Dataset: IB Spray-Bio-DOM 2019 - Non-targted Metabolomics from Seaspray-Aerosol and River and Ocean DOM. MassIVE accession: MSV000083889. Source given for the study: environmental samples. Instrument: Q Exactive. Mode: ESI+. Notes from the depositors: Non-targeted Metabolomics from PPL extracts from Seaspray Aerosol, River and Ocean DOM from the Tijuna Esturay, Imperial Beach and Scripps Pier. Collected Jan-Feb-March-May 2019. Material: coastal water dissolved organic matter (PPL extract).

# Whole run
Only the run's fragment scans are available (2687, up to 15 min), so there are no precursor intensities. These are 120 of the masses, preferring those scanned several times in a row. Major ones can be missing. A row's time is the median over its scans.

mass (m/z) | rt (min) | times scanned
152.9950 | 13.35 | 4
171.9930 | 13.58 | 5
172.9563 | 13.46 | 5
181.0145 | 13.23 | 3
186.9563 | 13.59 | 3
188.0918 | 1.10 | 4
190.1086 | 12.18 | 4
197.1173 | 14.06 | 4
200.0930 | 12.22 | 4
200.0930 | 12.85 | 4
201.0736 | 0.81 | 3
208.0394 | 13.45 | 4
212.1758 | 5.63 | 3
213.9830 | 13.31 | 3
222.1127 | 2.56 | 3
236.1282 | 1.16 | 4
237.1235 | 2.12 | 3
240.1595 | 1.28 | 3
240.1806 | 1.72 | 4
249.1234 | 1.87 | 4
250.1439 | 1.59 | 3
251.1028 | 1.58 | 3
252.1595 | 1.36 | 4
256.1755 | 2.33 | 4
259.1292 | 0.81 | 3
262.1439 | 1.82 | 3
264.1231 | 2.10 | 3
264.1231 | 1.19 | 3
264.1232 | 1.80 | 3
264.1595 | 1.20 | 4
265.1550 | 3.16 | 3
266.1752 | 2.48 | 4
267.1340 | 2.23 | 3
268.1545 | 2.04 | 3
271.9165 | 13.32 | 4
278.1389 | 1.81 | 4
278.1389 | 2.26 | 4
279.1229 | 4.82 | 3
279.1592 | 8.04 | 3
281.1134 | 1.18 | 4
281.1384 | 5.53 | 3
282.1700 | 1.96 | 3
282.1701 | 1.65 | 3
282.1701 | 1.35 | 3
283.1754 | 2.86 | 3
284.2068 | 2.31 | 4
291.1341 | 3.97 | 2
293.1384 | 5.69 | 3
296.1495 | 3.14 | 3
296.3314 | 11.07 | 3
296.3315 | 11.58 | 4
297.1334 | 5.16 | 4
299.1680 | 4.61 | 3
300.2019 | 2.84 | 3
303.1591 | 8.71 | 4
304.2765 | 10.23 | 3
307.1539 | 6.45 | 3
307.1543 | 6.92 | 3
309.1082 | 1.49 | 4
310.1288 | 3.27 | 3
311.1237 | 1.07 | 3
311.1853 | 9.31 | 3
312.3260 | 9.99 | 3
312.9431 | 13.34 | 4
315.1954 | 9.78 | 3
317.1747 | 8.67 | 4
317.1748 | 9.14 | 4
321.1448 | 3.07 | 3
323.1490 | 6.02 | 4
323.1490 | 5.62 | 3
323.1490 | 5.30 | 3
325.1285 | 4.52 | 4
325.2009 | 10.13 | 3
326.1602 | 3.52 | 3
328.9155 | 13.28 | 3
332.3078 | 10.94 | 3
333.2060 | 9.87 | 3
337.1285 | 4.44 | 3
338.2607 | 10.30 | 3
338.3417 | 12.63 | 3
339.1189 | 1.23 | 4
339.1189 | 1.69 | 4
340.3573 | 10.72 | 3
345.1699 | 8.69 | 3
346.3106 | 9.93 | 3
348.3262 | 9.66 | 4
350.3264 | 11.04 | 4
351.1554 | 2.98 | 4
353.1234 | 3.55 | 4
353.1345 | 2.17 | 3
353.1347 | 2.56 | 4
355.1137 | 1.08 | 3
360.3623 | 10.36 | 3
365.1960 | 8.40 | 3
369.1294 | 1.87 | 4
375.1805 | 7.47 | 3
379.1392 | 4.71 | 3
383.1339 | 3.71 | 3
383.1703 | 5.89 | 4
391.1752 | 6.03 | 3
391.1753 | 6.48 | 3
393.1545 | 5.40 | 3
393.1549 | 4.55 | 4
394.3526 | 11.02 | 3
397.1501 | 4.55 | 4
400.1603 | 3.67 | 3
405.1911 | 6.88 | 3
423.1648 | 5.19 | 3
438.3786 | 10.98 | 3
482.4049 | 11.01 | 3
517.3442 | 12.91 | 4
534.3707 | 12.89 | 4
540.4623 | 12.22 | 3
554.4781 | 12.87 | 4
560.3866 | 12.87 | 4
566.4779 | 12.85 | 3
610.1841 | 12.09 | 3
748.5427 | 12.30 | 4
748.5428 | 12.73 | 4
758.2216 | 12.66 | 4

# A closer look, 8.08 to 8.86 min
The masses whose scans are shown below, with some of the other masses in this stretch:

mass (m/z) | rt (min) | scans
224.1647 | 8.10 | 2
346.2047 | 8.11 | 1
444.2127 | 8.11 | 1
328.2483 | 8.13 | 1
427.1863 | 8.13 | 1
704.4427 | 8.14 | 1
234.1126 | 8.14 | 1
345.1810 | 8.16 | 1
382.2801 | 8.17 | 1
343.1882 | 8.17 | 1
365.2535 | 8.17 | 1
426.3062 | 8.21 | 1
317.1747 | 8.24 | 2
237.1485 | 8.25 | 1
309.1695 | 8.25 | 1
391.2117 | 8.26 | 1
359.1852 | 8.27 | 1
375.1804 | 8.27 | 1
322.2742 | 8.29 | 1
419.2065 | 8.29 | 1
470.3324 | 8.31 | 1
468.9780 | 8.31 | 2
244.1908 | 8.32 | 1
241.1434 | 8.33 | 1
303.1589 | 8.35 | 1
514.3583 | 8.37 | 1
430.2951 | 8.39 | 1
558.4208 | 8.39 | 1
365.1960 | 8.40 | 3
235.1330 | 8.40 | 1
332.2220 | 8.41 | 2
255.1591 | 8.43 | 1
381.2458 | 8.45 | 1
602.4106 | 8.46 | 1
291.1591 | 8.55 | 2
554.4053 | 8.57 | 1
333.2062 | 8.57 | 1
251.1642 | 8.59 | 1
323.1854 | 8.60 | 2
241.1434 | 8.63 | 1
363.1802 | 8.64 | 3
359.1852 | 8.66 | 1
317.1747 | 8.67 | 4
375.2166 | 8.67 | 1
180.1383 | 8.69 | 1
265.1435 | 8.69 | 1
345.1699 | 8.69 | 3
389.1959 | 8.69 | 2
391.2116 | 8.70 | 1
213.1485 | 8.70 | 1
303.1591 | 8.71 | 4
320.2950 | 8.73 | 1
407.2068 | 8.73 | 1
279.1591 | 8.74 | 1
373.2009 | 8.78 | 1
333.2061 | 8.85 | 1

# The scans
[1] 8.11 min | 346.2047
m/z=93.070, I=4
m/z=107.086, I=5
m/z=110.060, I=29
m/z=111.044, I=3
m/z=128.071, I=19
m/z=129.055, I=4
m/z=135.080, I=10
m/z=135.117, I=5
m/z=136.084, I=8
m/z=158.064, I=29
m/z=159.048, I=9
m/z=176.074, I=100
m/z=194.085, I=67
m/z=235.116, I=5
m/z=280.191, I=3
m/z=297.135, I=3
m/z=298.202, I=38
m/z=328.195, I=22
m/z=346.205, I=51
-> Tentative composition C17H32NO4S+.
Peak assignments: 346.205 = C17H32NO4S+ precursor; 328.195 = C17H30NO3S+ (H2O lost); 298.202 = C16H28NO4+ (CH4S lost); 235.116 = C14H19OS+; 194.085 = C7H16NO3S+; 176.074 = C7H14NO2S+; 159.048 = C7H11O2S+; 158.064 = C7H12NOS+; 135.117 = C10H15+; 135.080 = C9H11O+; 128.071 = C6H10NO2+; 110.060 = C6H8NO+; 107.086 = C8H11+; 93.070 = C7H9+

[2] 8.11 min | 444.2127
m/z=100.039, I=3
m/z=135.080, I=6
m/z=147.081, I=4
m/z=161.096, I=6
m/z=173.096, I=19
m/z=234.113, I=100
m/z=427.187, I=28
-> Ion formula C23H30N3O6+; adduct and structure open. Likely class: Benzene and substituted derivatives.
Peak assignments: 427.187 = C23H27N2O6+ (NH3 lost); 234.113 = C13H16NO3+; 173.096 = C12H13O+; 161.096 = C11H13O+; 135.080 = C9H11O+

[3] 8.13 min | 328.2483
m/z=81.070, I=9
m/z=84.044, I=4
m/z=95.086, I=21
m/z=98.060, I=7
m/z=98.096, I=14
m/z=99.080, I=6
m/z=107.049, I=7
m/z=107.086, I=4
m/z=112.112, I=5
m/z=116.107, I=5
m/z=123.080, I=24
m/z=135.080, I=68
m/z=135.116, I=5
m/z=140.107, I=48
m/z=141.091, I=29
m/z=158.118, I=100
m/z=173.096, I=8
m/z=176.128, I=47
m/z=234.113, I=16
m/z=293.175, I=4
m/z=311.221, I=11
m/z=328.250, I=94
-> Ion formula C18H34NO4+; adduct and structure open.
Peak assignments: 328.250 = C18H34NO4+ precursor; 311.221 = C18H31O4+ (NH3 lost); 176.128 = C8H18NO3+; 173.096 = C12H13O+; 158.118 = C8H16NO2+; 141.091 = C8H13O2+; 140.107 = C8H14NO+; 135.116 = C10H15+; 135.080 = C9H11O+; 123.080 = C8H11O+; 116.107 = C6H14NO+; 112.112 = C7H14N+; 107.049 = C7H7O+; 99.080 = C6H11O+; 98.096 = C6H12N+; 98.060 = C5H8NO+; 95.086 = C7H11+; 81.070 = C6H9+

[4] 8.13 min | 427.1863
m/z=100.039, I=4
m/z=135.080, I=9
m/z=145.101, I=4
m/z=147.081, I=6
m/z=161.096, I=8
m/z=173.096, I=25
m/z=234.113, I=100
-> [M+H]+ of C23H26N2O6; best candidate, uncertain: CC(C)(c1ccc(OCC2CNC(=O)O2)cc1)c1ccc(OCC2CNC(=O)O2)cc1.
Peak assignments: 234.113 = C13H16NO3+; 173.096 = C12H13O+; 161.096 = C11H13O+; 147.081 = C10H11O+; 135.080 = C9H11O+; 100.039 = C4H6NO2+
Candidates for C23H26N2O6 [M+H]+, with the chance of each: CC(C)(c1ccc(OCC2CNC(=O)O2)cc1)c1ccc(OCC2CNC(=O)O2)cc1: 55%; something else: 45%

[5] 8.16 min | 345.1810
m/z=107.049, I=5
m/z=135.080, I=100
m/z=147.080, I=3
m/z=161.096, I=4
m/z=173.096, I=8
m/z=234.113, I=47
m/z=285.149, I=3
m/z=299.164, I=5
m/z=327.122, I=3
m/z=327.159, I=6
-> Ion formula C19H25N2O4+; adduct and structure open.
Peak assignments: 234.113 = C13H16NO3+; 173.096 = C12H13O+; 135.080 = C9H11O+; 107.049 = C7H7O+

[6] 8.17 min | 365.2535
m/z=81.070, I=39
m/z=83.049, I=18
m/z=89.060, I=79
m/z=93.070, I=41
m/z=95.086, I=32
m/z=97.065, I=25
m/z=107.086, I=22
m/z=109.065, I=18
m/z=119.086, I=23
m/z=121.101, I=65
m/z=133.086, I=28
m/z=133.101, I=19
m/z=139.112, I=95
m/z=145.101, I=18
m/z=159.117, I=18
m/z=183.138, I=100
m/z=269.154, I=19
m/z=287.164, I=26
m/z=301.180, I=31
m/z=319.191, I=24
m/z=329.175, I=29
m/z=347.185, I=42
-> Likely formula C18H36O7 ([M+H]+, ion C18H37O7+).
Peak assignments: 183.138 = C11H19O2+; 159.117 = C12H15+; 139.112 = C9H15O+; 133.101 = C10H13+; 133.086 = C6H13O3+; 121.101 = C9H13+; 119.086 = C9H11+; 109.065 = C7H9O+; 107.086 = C8H11+; 97.065 = C6H9O+; 95.086 = C7H11+; 93.070 = C7H9+; 89.060 = C4H9O2+; 83.049 = C5H7O+; 81.070 = C6H9+

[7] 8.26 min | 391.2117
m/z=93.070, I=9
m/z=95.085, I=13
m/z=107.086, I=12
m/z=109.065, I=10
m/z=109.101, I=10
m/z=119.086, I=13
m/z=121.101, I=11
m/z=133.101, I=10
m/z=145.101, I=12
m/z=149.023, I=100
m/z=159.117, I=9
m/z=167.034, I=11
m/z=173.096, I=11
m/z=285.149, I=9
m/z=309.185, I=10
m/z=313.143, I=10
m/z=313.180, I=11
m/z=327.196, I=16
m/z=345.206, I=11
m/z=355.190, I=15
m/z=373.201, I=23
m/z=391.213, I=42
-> Ion formula C22H31O6+; adduct and structure open.
Peak assignments: 391.213 = C22H31O6+ precursor; 373.201 = C22H29O5+ (H2O lost); 355.190 = C22H27O4+ (2 H2O lost); 345.206 = C21H29O4+ (CH2O2 lost); 327.196 = C21H27O3+ (CH2O2 + H2O lost); 313.180 = C20H25O3+ (C2H6O3 lost); 313.143 = C19H21O4+; 309.185 = C21H25O2+; 285.149 = C18H21O3+; 173.096 = C12H13O+; 167.034 = C8H7O4+; 159.117 = C12H15+; 149.023 = C8H5O3+; 133.101 = C10H13+; 121.101 = C9H13+; 119.086 = C9H11+; 109.101 = C8H13+; 109.065 = C7H9O+; 107.086 = C8H11+; 95.085 = C7H11+; 93.070 = C7H9+

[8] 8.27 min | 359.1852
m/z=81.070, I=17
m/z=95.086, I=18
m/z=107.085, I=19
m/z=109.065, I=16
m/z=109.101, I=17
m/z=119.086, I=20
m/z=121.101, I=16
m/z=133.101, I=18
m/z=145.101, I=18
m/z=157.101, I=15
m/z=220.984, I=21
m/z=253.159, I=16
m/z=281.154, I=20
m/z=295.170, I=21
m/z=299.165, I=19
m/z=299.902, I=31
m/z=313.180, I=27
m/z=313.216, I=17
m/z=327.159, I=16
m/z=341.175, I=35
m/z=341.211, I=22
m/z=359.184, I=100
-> Ion formula C21H27O5+; adduct and structure open.
Peak assignments: 359.184 = C21H27O5+ precursor; 341.175 = C21H25O4+ (H2O lost); 327.159 = C20H23O4+ (CH4O lost); 313.180 = C20H25O3+ (CH2O2 lost); 299.165 = C19H23O3+ (C2H4O2 lost); 295.170 = C20H23O2+ (CH2O2 + H2O lost); 281.154 = C19H21O2+ (C2H6O3 lost); 253.159 = C18H21O+; 157.101 = C12H13+; 133.101 = C10H13+; 121.101 = C9H13+; 119.086 = C9H11+; 109.101 = C8H13+; 109.065 = C7H9O+; 107.085 = C8H11+; 95.086 = C7H11+; 81.070 = C6H9+

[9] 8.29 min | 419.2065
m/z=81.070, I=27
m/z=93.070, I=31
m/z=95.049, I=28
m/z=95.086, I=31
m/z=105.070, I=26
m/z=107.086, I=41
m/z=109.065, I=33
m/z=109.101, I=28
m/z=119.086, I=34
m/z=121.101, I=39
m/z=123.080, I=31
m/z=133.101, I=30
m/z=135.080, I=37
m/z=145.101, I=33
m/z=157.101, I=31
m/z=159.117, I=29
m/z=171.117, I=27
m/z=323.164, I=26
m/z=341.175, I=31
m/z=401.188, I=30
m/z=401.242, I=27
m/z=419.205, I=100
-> Likely formula C23H30O7 ([M+H]+, ion C23H31O7+).
Peak assignments: 419.205 = C23H31O7+ precursor; 341.175 = C21H25O4+ (C2H6O3 lost); 323.164 = C21H23O3+; 171.117 = C13H15+; 159.117 = C12H15+; 157.101 = C12H13+; 135.080 = C9H11O+; 133.101 = C10H13+; 123.080 = C8H11O+; 121.101 = C9H13+; 119.086 = C9H11+; 109.101 = C8H13+; 109.065 = C7H9O+; 107.086 = C8H11+; 105.070 = C8H9+; 95.086 = C7H11+; 95.049 = C6H7O+; 93.070 = C7H9+; 81.070 = C6H9+

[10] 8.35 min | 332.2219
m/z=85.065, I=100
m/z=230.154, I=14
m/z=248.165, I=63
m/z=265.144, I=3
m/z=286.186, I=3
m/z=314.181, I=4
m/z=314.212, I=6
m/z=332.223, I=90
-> Ion formula C20H30NO3+; adduct and structure open.
Peak assignments: 332.223 = C20H30NO3+ precursor; 314.212 = C20H28NO2+ (H2O lost); 248.165 = C15H22NO2+ (C5H8O lost); 230.154 = C15H20NO+; 85.065 = C5H9O+

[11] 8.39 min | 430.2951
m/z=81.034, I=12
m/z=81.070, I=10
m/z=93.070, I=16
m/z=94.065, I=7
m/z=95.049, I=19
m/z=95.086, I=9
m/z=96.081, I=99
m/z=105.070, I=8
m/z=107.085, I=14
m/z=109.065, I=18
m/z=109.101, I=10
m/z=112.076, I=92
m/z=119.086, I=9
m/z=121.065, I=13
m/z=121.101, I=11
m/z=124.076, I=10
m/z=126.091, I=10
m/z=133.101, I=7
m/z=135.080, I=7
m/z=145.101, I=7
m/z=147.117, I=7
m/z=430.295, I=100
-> Ion formula C26H40NO4+; adduct and structure open.
Peak assignments: 430.295 = C26H40NO4+ precursor; 147.117 = C11H15+; 135.080 = C9H11O+; 133.101 = C10H13+; 126.091 = C7H12NO+; 124.076 = C7H10NO+; 121.101 = C9H13+; 121.065 = C8H9O+; 119.086 = C9H11+; 112.076 = C6H10NO+; 109.101 = C8H13+; 109.065 = C7H9O+; 107.085 = C8H11+; 105.070 = C8H9+; 96.081 = C6H10N+; 95.086 = C7H11+; 95.049 = C6H7O+; 94.065 = C6H8N+; 93.070 = C7H9+; 81.070 = C6H9+; 81.034 = C5H5O+

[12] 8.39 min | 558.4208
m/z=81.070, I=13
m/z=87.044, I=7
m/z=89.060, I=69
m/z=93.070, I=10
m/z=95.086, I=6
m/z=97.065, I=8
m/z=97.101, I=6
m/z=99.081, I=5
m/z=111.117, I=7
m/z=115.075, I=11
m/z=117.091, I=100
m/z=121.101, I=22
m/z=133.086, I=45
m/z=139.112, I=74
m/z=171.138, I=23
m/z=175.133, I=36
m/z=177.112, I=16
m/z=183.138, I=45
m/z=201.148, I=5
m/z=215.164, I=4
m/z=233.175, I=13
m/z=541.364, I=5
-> Likely formula C27H56O10 ([M+NH4]+, ion C27H60NO10+). Likely class: Organooxygen compounds.
Peak assignments: 233.175 = C12H25O4+; 215.164 = C12H23O3+; 201.148 = C11H21O3+; 183.138 = C11H19O2+; 177.112 = C8H17O4+; 175.133 = C9H19O3+; 171.138 = C10H19O2+; 139.112 = C9H15O+; 133.086 = C6H13O3+; 121.101 = C9H13+; 117.091 = C6H13O2+; 115.075 = C6H11O2+; 111.117 = C8H15+; 99.081 = C6H11O+; 97.101 = C7H13+; 97.065 = C6H9O+; 95.086 = C7H11+; 93.070 = C7H9+; 89.060 = C4H9O2+; 87.044 = C4H7O2+; 81.070 = C6H9+

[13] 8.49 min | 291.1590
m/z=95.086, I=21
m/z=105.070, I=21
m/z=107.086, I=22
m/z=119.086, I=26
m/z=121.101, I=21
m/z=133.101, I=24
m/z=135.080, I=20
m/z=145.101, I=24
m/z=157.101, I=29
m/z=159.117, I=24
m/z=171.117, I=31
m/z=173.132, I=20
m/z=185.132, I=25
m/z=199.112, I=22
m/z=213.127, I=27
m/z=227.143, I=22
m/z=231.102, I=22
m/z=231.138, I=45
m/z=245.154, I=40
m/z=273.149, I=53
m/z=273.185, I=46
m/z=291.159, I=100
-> Ion formula C17H23O4+; adduct and structure open.
Peak assignments: 291.159 = C17H23O4+ precursor; 273.149 = C17H21O3+ (H2O lost); 245.154 = C16H21O2+ (CH2O2 lost); 231.138 = C15H19O2+ (C2H4O2 lost); 231.102 = C14H15O3+ (C3H8O lost); 227.143 = C16H19O+ (CH2O2 + H2O lost); 213.127 = C15H17O+ (C2H6O3 lost); 199.112 = C14H15O+ (C3H8O3 lost); 185.132 = C14H17+; 173.132 = C13H17+; 171.117 = C13H15+; 159.117 = C12H15+; 157.101 = C12H13+; 135.080 = C9H11O+; 133.101 = C10H13+; 121.101 = C9H13+; 119.086 = C9H11+; 107.086 = C8H11+; 105.070 = C8H9+; 95.086 = C7H11+

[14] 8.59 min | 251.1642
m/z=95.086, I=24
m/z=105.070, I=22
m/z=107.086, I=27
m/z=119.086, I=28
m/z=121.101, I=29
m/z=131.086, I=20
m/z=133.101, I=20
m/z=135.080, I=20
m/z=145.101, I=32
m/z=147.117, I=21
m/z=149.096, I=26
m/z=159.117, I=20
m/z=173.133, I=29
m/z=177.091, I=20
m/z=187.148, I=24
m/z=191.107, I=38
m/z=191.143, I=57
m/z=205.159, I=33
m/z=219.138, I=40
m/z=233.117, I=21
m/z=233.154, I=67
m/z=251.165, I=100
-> Likely formula C15H22O3 ([M+H]+, ion C15H23O3+).
Peak assignments: 251.165 = C15H23O3+ precursor; 233.154 = C15H21O2+ (H2O lost); 219.138 = C14H19O2+ (CH4O lost); 205.159 = C14H21O+ (CH2O2 lost); 191.143 = C13H19O+ (C2H4O2 lost); 191.107 = C12H15O2+ (C3H8O lost); 187.148 = C14H19+ (CH2O2 + H2O lost); 177.091 = C11H13O2+ (C4H10O lost); 173.133 = C13H17+ (C2H6O3 lost); 159.117 = C12H15+ (C3H8O3 lost); 149.096 = C10H13O+; 147.117 = C11H15+; 135.080 = C9H11O+; 133.101 = C10H13+; 131.086 = C10H11+; 121.101 = C9H13+; 119.086 = C9H11+; 107.086 = C8H11+; 105.070 = C8H9+; 95.086 = C7H11+

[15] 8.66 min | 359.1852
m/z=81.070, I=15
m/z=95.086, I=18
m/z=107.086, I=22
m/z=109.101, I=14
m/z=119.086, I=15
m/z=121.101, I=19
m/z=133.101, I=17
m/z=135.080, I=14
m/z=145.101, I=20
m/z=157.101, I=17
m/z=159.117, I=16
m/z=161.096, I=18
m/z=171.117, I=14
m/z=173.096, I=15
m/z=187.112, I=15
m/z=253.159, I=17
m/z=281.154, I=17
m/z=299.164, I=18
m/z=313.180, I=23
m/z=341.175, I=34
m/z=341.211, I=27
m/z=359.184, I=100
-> Ion formula C21H27O5+; adduct and structure open.
Peak assignments: 359.184 = C21H27O5+ precursor; 341.175 = C21H25O4+ (H2O lost); 313.180 = C20H25O3+ (CH2O2 lost); 299.164 = C19H23O3+ (C2H4O2 lost); 281.154 = C19H21O2+ (C2H6O3 lost); 253.159 = C18H21O+; 187.112 = C13H15O+; 173.096 = C12H13O+; 171.117 = C13H15+; 161.096 = C11H13O+; 159.117 = C12H15+; 157.101 = C12H13+; 135.080 = C9H11O+; 133.101 = C10H13+; 121.101 = C9H13+; 119.086 = C9H11+; 109.101 = C8H13+; 107.086 = C8H11+; 95.086 = C7H11+; 81.070 = C6H9+

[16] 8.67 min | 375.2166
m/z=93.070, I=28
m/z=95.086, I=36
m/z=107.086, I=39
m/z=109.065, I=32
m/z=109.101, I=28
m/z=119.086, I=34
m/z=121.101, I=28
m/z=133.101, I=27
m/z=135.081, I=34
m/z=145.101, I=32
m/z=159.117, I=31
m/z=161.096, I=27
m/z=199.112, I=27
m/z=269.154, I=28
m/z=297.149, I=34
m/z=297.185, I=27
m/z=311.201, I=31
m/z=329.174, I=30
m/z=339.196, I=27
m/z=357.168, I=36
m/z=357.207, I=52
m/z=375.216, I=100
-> Ion formula C22H31O5+; adduct and structure open.
Peak assignments: 375.216 = C22H31O5+ precursor; 357.207 = C22H29O4+ (H2O lost); 339.196 = C22H27O3+ (2 H2O lost); 329.174 = C20H25O4+ (C2H6O lost); 311.201 = C21H27O2+ (CH2O2 + H2O lost); 297.185 = C20H25O2+ (C2H6O3 lost); 297.149 = C19H21O3+; 269.154 = C18H21O2+; 199.112 = C14H15O+; 161.096 = C11H13O+; 159.117 = C12H15+; 135.081 = C9H11O+; 133.101 = C10H13+; 121.101 = C9H13+; 119.086 = C9H11+; 109.101 = C8H13+; 109.065 = C7H9O+; 107.086 = C8H11+; 95.086 = C7H11+; 93.070 = C7H9+

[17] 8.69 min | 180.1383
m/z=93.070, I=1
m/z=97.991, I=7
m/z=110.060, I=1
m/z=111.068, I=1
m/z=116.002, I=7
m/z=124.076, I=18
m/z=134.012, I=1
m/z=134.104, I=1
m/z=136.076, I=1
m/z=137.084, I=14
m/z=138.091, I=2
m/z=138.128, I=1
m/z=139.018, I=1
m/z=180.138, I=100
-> Ion formula C11H18NO+; adduct and structure open.
Peak assignments: 180.138 = C11H18NO+ precursor; 138.091 = C8H12NO+ (C3H6 lost); 137.084 = C8H11NO+•; 136.076 = C8H10NO+ (C3H8 lost); 124.076 = C7H10NO+ (C4H8 lost); 110.060 = C6H8NO+ (C5H10 lost)

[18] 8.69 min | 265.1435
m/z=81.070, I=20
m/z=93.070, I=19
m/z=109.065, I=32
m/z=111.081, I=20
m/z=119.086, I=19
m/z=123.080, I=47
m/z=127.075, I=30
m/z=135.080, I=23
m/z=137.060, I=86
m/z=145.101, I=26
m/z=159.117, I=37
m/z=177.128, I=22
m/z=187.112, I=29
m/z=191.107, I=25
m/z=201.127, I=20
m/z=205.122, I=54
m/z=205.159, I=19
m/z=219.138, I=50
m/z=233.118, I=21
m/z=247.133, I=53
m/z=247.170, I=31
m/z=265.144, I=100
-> Ion formula C15H21O4+; adduct and structure open.
Peak assignments: 265.144 = C15H21O4+ precursor; 247.133 = C15H19O3+ (H2O lost); 233.118 = C14H17O3+ (CH4O lost); 219.138 = C14H19O2+ (CH2O2 lost); 205.122 = C13H17O2+ (C2H4O2 lost); 201.127 = C14H17O+ (CH2O2 + H2O lost); 191.107 = C12H15O2+ (C3H6O2 lost); 187.112 = C13H15O+ (C2H6O3 lost); 177.128 = C12H17O+ (C3H4O3 lost); 159.117 = C12H15+; 137.060 = C8H9O2+; 135.080 = C9H11O+; 127.075 = C7H11O2+; 123.080 = C8H11O+; 119.086 = C9H11+; 111.081 = C7H11O+; 109.065 = C7H9O+; 93.070 = C7H9+; 81.070 = C6H9+

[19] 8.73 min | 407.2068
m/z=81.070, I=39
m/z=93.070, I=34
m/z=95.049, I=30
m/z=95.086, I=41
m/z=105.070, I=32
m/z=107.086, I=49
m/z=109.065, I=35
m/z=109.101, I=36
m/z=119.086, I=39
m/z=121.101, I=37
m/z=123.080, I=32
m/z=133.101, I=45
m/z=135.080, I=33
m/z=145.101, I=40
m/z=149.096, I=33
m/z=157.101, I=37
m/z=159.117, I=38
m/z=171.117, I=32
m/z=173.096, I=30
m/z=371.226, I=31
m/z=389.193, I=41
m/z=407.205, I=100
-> Likely formula C22H30O7 ([M+H]+, ion C22H31O7+). Likely class: Prenol lipids.
Peak assignments: 407.205 = C22H31O7+ precursor; 173.096 = C12H13O+; 171.117 = C13H15+; 159.117 = C12H15+; 157.101 = C12H13+; 149.096 = C10H13O+; 135.080 = C9H11O+; 133.101 = C10H13+; 123.080 = C8H11O+; 121.101 = C9H13+; 119.086 = C9H11+; 109.101 = C8H13+; 109.065 = C7H9O+; 107.086 = C8H11+; 105.070 = C8H9+; 95.086 = C7H11+; 95.049 = C6H7O+; 93.070 = C7H9+; 81.070 = C6H9+

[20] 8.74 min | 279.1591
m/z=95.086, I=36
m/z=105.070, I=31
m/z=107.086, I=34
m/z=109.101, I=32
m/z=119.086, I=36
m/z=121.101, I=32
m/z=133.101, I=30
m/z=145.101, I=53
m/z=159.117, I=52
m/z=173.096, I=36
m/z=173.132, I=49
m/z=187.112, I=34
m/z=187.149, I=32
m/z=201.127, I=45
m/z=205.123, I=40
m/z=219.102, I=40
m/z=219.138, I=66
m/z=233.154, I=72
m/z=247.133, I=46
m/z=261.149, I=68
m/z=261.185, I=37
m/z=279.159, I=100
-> Ion formula C16H23O4+; adduct and structure open.
Peak assignments: 279.159 = C16H23O4+ precursor; 261.149 = C16H21O3+ (H2O lost); 247.133 = C15H19O3+ (CH4O lost); 233.154 = C15H21O2+ (CH2O2 lost); 219.138 = C14H19O2+ (C2H4O2 lost); 219.102 = C13H15O3+ (C3H8O lost); 205.123 = C13H17O2+ (C3H6O2 lost); 201.127 = C14H17O+ (C2H6O3 lost); 187.149 = C14H19+ (C2H4O4 lost); 187.112 = C13H15O+ (C3H8O3 lost); 173.132 = C13H17+; 173.096 = C12H13O+; 159.117 = C12H15+; 133.101 = C10H13+; 121.101 = C9H13+; 119.086 = C9H11+; 109.101 = C8H13+; 107.086 = C8H11+; 105.070 = C8H9+; 95.086 = C7H11+

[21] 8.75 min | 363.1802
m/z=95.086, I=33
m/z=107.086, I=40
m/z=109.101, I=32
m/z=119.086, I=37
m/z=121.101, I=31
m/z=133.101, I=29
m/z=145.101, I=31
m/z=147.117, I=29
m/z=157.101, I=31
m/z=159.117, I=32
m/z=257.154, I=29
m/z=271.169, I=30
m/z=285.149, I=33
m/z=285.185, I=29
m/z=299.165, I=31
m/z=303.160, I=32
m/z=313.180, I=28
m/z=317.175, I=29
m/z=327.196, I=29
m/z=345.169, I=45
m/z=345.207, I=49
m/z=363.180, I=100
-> Likely formula C20H26O6 ([M+H]+, ion C20H27O6+).
Peak assignments: 363.180 = C20H27O6+ precursor; 345.169 = C20H25O5+ (H2O lost); 317.175 = C19H25O4+ (CH2O2 lost); 303.160 = C18H23O4+ (C2H4O2 lost); 299.165 = C19H23O3+ (CH2O2 + H2O lost); 285.185 = C19H25O2+ (CH2O4 lost); 285.149 = C18H21O3+ (C2H6O3 lost); 271.169 = C18H23O2+ (C2H4O4 lost); 257.154 = C17H21O2+; 159.117 = C12H15+; 157.101 = C12H13+; 147.117 = C11H15+; 133.101 = C10H13+; 121.101 = C9H13+; 119.086 = C9H11+; 109.101 = C8H13+; 107.086 = C8H11+; 95.086 = C7H11+

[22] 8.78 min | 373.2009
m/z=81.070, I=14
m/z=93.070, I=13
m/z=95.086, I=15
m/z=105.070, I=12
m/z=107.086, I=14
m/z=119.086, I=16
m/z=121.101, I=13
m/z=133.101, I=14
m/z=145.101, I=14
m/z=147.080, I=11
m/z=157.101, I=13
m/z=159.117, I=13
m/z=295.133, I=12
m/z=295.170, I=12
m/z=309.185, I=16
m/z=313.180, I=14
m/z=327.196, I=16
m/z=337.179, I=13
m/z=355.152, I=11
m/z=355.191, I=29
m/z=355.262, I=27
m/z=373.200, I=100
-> Ion formula C22H29O5+; adduct and structure open.
Peak assignments: 373.200 = C22H29O5+ precursor; 355.191 = C22H27O4+ (H2O lost); 337.179 = C22H25O3+ (2 H2O lost); 327.196 = C21H27O3+ (CH2O2 lost); 313.180 = C20H25O3+ (C2H4O2 lost); 309.185 = C21H25O2+ (CH2O2 + H2O lost); 295.170 = C20H23O2+ (C2H6O3 lost); 295.133 = C19H19O3+; 159.117 = C12H15+; 157.101 = C12H13+; 147.080 = C10H11O+; 133.101 = C10H13+; 121.101 = C9H13+; 119.086 = C9H11+; 107.086 = C8H11+; 105.070 = C8H9+; 95.086 = C7H11+; 93.070 = C7H9+; 81.070 = C6H9+

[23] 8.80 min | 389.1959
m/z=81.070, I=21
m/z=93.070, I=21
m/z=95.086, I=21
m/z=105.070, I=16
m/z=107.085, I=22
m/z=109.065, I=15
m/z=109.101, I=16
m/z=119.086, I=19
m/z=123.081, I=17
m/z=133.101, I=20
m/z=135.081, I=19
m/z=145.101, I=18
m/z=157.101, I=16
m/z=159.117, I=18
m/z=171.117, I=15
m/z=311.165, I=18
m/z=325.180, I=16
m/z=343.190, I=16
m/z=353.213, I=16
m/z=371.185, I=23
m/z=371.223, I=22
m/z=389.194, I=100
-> Comes out with scan 19, and together they fit one molecule, C22H30O7, as [M+H]+ there and [M+H-H2O]+ here. That would make the ion C22H29O6+.
Peak assignments: 389.194 = C22H29O6+ precursor; 371.185 = C22H27O5+ (H2O lost); 343.190 = C21H27O4+ (CH2O2 lost); 325.180 = C21H25O3+ (CH2O2 + H2O lost); 311.165 = C20H23O3+ (C2H6O3 lost); 171.117 = C13H15+; 159.117 = C12H15+; 157.101 = C12H13+; 135.081 = C9H11O+; 133.101 = C10H13+; 123.081 = C8H11O+; 119.086 = C9H11+; 109.101 = C8H13+; 109.065 = C7H9O+; 107.085 = C8H11+; 105.070 = C8H9+; 95.086 = C7H11+; 93.070 = C7H9+; 81.070 = C6H9+

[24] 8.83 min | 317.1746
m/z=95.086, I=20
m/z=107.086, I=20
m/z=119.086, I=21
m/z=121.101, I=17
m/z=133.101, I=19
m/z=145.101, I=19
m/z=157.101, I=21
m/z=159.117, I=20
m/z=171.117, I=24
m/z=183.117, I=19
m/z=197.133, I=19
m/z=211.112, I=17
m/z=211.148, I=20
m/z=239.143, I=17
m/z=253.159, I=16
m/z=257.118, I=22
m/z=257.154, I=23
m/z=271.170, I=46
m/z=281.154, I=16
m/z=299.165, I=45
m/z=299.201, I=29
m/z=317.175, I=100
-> Likely formula C19H24O4 ([M+H]+, ion C19H25O4+).
Peak assignments: 317.175 = C19H25O4+ precursor; 299.165 = C19H23O3+ (H2O lost); 281.154 = C19H21O2+ (2 H2O lost); 271.170 = C18H23O2+ (CH2O2 lost); 257.154 = C17H21O2+ (C2H4O2 lost); 257.118 = C16H17O3+ (C3H8O lost); 253.159 = C18H21O+ (CH2O2 + H2O lost); 239.143 = C17H19O+ (C2H6O3 lost); 211.148 = C16H19+; 211.112 = C15H15O+; 197.133 = C15H17+; 183.117 = C14H15+; 171.117 = C13H15+; 159.117 = C12H15+; 157.101 = C12H13+; 133.101 = C10H13+; 121.101 = C9H13+; 119.086 = C9H11+; 107.086 = C8H11+; 95.086 = C7H11+

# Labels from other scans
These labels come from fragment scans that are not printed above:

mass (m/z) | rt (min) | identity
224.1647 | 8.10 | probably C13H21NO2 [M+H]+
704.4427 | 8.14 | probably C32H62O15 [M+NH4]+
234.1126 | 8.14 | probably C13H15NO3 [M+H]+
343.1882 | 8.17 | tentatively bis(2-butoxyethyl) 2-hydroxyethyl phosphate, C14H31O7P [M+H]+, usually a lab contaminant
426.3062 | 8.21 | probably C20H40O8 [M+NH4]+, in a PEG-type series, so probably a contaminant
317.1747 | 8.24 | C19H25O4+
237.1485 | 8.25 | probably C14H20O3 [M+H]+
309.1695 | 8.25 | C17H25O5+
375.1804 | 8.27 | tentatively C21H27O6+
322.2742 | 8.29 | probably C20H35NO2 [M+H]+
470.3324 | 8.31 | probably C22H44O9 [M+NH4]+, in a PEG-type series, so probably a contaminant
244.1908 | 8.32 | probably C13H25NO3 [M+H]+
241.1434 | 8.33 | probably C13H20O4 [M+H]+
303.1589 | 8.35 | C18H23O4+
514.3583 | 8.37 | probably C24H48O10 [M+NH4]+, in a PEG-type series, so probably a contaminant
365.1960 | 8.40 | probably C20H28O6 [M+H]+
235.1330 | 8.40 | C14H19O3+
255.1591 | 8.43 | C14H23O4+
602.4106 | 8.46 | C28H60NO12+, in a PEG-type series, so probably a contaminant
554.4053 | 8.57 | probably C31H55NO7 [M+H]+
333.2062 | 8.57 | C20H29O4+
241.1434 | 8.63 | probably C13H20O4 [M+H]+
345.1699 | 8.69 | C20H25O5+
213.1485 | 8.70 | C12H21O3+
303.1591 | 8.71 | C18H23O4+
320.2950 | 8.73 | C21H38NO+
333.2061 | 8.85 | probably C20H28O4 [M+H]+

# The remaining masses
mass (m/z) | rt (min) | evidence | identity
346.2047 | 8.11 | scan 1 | tentatively C17H32NO4S+
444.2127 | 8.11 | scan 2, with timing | probably [M+NH4]+ of the molecule that gives 427.1863 (C23H26N2O6), usually a lab contaminant
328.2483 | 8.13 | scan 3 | C18H34NO4+
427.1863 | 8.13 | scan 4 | tentatively CC(C)(c1ccc(OCC2CNC(=O)O2)cc1)c1ccc(OCC2CNC(=O)O2)cc1, C23H26N2O6 [M+H]+, usually a lab contaminant
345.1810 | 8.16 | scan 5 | C19H25N2O4+
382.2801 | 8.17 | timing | probably [M+NH4]+ of the molecule that gives 365.2535 (C18H36O7)
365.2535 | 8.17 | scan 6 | probably C18H36O7 [M+H]+
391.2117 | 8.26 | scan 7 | C22H31O6+
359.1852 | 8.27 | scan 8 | C21H27O5+
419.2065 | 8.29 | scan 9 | probably C23H30O7 [M+H]+
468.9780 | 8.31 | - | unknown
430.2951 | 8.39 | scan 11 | C26H40NO4+
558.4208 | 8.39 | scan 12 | probably C27H56O10 [M+NH4]+
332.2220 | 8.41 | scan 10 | C20H30NO3+
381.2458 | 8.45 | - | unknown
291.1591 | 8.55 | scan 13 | C17H23O4+
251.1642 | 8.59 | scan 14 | probably C15H22O3 [M+H]+
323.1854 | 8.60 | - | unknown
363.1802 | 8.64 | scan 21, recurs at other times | probably C20H26O6 [M+H]+ (perhaps background, or a peak's tail)
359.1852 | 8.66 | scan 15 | C21H27O5+
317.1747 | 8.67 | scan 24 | probably C19H24O4 [M+H]+
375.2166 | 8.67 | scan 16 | C22H31O5+
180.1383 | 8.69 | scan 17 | C11H18NO+
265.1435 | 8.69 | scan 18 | C15H21O4+
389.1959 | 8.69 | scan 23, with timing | probably [M+H-H2O]+ of the molecule that gives 407.2068 (C22H30O7)
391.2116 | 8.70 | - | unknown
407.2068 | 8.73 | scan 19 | probably C22H30O7 [M+H]+
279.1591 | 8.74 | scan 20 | C16H23O4+
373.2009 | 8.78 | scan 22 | C22H29O5+

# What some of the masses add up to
- At 8.13 min, 2 masses probably come from one molecule, tentatively CC(C)(c1ccc(OCC2CNC(=O)O2)cc1)c1ccc(OCC2CNC(=O)O2)cc1 (C23H26N2O6), usually a lab contaminant: 427.1863 [M+H]+ and 444.2127 [M+NH4]+.
- At 8.17 min, 2 masses probably come from one molecule, C18H36O7: 365.2535 [M+H]+ and 382.2801 [M+NH4]+.
- At 8.73 min, 2 masses probably come from one molecule, C22H30O7: 407.2068 [M+H]+ and 389.1959 [M+H-H2O]+.